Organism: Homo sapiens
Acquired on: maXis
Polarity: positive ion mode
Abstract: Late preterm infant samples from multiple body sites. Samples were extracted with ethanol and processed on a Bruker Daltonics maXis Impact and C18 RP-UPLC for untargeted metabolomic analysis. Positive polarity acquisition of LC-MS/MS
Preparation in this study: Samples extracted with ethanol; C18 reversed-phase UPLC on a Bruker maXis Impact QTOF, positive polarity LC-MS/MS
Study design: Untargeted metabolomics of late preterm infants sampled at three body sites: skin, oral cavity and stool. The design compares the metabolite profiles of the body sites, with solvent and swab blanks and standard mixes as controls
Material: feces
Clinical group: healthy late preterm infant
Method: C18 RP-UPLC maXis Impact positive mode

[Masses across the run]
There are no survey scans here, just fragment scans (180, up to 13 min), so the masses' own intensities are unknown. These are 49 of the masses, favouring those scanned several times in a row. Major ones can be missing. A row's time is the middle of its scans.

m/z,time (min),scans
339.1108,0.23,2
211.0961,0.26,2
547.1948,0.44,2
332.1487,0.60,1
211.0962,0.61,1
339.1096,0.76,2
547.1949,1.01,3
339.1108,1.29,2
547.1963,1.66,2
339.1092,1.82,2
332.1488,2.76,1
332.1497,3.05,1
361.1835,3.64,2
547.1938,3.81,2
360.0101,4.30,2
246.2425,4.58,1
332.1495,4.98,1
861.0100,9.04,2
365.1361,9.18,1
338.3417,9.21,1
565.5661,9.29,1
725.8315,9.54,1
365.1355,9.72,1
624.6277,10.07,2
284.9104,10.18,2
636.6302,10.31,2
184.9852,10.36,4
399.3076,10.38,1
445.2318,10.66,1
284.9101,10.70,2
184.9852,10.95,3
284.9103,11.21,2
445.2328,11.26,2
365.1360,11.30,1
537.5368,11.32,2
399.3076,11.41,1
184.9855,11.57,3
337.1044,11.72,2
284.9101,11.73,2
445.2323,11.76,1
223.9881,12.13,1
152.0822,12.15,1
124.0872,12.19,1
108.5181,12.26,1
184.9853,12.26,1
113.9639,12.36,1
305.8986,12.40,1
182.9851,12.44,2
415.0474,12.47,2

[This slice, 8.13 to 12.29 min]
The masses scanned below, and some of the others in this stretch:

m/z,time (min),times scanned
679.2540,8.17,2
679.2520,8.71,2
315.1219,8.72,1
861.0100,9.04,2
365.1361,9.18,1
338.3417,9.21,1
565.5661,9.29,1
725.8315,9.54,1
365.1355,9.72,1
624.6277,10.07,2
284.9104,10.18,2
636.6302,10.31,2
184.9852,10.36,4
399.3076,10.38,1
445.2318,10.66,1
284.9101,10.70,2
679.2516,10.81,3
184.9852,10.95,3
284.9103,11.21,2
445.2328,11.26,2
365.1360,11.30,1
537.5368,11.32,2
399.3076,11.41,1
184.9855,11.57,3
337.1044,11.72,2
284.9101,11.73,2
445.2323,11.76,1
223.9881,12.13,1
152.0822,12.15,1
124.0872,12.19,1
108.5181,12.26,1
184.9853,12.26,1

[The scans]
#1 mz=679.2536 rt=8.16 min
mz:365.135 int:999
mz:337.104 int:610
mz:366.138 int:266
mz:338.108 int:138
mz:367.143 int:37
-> Formula candidates: C40H39O10+, score 0.16.

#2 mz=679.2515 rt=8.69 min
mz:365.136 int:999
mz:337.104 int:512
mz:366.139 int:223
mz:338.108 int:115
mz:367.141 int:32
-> Formula candidates: C40H39O10+, score 0.13.

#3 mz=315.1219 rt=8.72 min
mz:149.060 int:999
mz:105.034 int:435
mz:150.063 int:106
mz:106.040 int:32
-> Likely Diethylene glycol dibenzoate, O=C(OCCOCCOC(=O)c1ccccc1)c1ccccc1 (C18H18O5, [M+H]+). A better scan would help confirm this.
Assigned peaks: 149.060 C9H9O2+ (*CCOC(=O)c1ccccc1); 105.034 C7H5O+ benzoyl
Structure candidates for C18H18O5 [M+H]+, most likely first: 0.83 Diethylene glycol dibenzoate, O=C(OCCOCCOC(=O)c1ccccc1)c1ccccc1; 0.17 something else

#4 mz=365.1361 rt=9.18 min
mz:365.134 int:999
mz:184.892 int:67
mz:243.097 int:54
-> Best ion formula, uncertain: C20H22NaO5+. A better scan would help confirm this.

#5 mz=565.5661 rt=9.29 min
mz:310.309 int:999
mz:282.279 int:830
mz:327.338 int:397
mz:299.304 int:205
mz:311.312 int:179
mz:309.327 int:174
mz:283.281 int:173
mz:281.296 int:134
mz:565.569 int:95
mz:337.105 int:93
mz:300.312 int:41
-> Likely N-[2-(hexadecanoylamino)ethyl]octadecanamide, CCCCCCCCCCCCCCCCCC(=O)NCCNC(=O)CCCCCCCCCCCCCCC or a close isomer (C36H72N2O2, [M+H]+).
Assigned peaks: 565.569 C36H73N2O2+ precursor; 327.338 C20H43N2O+; 310.309 C20H40NO+; 309.327 C20H41N2+; 299.304 C18H39N2O+; 282.279 C18H36NO+; 281.296 C18H37N2+

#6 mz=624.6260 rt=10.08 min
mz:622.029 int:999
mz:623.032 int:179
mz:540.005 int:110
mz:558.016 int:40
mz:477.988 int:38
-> Best ion formula, uncertain: C40H82NO3+. A better scan would help confirm this. Much of the strong signal is not assigned to this ion.

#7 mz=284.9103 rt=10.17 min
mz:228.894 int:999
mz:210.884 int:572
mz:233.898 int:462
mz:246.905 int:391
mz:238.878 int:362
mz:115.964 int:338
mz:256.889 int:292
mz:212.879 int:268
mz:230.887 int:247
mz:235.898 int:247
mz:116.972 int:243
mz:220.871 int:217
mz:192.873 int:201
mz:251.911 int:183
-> Reads as inorganic or metal-containing ion.

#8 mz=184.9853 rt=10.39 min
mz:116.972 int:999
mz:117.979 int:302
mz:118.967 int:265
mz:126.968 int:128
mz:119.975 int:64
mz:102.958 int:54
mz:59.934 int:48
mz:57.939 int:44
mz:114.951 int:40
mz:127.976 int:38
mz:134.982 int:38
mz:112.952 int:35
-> Reads as inorganic or metal-containing ion.

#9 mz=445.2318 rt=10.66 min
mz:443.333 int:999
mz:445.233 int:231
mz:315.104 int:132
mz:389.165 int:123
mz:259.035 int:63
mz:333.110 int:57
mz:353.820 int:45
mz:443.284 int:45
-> The ion is C20H39NaO7P+. This ion alone may not settle the call. Much of the strong signal is not assigned to this ion.

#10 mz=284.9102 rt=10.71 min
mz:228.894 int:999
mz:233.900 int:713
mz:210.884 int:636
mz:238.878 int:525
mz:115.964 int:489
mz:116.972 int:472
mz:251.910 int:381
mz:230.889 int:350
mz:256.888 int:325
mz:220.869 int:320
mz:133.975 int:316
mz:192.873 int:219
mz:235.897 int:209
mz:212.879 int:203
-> Reads as inorganic or metal-containing ion.

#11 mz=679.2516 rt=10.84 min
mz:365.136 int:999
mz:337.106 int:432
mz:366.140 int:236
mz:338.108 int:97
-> Formula candidates: C40H39O10+, score 0.22.

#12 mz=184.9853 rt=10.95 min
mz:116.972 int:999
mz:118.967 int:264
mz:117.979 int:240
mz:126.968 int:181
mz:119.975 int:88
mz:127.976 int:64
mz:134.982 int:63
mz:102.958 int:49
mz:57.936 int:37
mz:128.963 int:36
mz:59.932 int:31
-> Reads as inorganic or metal-containing ion.

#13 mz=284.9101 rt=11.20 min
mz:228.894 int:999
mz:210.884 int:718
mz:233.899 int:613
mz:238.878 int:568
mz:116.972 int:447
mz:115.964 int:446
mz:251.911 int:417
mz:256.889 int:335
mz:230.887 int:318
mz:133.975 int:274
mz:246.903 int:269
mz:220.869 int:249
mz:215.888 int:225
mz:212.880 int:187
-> Reads as inorganic or metal-containing ion.

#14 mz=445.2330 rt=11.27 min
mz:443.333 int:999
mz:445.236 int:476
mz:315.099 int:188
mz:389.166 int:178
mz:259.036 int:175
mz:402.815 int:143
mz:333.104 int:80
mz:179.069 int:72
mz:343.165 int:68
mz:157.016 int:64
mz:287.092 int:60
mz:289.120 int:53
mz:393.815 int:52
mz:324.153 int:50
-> Best ion formula, uncertain: C20H39NaO7P+.

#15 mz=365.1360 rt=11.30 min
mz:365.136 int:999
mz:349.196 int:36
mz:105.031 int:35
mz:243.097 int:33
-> The ion is C20H22NaO5+. A better scan would help confirm this.
Assigned peaks: 365.136 C20H22NaO5+ precursor; 243.097 C13H16NaO3+; 105.031 C5H6NaO+

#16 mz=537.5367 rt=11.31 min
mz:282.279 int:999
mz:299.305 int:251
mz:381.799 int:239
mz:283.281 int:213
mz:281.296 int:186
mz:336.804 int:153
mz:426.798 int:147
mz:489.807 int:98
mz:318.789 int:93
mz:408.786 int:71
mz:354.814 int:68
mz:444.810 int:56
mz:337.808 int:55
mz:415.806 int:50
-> Tentatively N-[2-(hexadecanoylamino)ethyl]hexadecanamide, CCCCCCCCCCCCCCCC(=O)NCCNC(=O)CCCCCCCCCCCCCCC or a related isomer (C34H68N2O2, [M+H]+).
Assigned peaks: 299.305 C18H39N2O+; 282.279 C18H36NO+; 281.296 C18H37N2+

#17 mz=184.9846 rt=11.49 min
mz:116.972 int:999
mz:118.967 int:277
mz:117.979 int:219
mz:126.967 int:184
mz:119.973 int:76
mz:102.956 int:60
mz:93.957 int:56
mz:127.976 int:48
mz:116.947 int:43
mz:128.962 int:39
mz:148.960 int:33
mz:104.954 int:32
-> Reads as inorganic or metal-containing ion.

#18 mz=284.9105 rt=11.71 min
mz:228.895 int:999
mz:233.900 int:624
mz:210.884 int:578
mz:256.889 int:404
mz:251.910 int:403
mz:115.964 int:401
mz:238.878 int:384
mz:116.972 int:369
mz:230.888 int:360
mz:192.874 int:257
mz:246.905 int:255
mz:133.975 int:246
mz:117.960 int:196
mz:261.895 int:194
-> Reads as inorganic or metal-containing ion.

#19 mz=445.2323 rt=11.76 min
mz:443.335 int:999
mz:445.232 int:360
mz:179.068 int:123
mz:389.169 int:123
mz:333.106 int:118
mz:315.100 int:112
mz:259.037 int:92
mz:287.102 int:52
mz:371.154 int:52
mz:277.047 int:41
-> Best ion formula, uncertain: C20H39NaO7P+.

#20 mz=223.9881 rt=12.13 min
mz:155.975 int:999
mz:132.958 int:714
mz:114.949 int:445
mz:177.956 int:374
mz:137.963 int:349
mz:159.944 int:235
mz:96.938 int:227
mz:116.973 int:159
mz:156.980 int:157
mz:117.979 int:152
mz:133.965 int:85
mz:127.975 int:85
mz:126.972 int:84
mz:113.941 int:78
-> Reads as inorganic or metal-containing ion.

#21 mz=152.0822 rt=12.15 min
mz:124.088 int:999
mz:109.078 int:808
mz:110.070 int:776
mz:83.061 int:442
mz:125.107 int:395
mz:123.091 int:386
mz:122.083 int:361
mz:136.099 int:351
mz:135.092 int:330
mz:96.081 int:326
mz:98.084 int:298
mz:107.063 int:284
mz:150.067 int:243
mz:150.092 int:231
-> Likely formula C7H9N3O ([M+H]+, ion C7H10N3O+).
Assigned peaks: 124.088 C6H10N3+ (CO lost); 110.070 C5H8N3+ (C2H2O lost); 109.078 C6H9N2+ (HNCO lost); 96.081 C6H10N+ (CN2O lost); 83.061 C4H7N2+ (C3H3NO lost)
Structure candidates for C7H11N3O2 [M+H-H2O]+, most likely first: 0.17 1-Methyl-L-histidine, Cn1cnc(CC(N)C(=O)O)c1; 0.83 something else

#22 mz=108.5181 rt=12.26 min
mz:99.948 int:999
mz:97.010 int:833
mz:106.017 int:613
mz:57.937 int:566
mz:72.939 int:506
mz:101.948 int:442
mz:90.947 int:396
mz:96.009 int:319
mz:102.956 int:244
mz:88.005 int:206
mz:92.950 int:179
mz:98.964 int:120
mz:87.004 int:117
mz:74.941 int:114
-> Reads as inorganic or metal-containing ion. A better scan would help confirm this.

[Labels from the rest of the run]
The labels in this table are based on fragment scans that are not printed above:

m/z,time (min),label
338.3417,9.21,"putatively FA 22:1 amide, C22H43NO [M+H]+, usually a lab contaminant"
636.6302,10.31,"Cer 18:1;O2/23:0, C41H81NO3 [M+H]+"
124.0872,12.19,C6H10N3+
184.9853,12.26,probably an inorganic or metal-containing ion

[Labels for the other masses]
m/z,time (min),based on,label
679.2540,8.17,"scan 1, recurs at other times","no label (perhaps background, or a peak's tail)"
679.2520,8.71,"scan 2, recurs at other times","no label (perhaps background, or a peak's tail)"
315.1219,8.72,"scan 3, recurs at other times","likely Diethylene glycol dibenzoate, C18H18O5 [M+H]+, usually a lab contaminant (perhaps background, or a peak's tail)"
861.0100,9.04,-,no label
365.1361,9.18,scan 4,tentatively C20H22NaO5+
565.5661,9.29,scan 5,"likely N-[2-(hexadecanoylamino)ethyl]octadecanamide or an isomer, C36H72N2O2 [M+H]+, usually a lab contaminant"
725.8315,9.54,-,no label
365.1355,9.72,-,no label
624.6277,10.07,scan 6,tentatively C40H82NO3+ (the spectrum may be mixed)
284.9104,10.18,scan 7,probably an inorganic or metal-containing ion
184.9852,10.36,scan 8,probably an inorganic or metal-containing ion
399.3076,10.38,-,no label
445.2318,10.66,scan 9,probably C20H39NaO7P+ (the spectrum may be mixed)
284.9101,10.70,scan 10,probably an inorganic or metal-containing ion
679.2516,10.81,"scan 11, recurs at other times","no label (perhaps background, or a peak's tail)"
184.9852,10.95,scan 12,probably an inorganic or metal-containing ion
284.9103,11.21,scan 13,probably an inorganic or metal-containing ion
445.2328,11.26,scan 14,tentatively C20H39NaO7P+
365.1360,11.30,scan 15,probably C20H22NaO5+
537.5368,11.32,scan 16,"tentatively N-[2-(hexadecanoylamino)ethyl]hexadecanamide or an isomer, C34H68N2O2 [M+H]+, usually a lab contaminant"
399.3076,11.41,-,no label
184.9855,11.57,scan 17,probably an inorganic or metal-containing ion
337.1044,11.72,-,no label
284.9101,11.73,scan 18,probably an inorganic or metal-containing ion
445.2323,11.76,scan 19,tentatively C20H39NaO7P+
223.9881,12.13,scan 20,probably an inorganic or metal-containing ion
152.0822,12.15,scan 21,probably C7H9N3O [M+H]+
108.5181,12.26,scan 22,probably an inorganic or metal-containing ion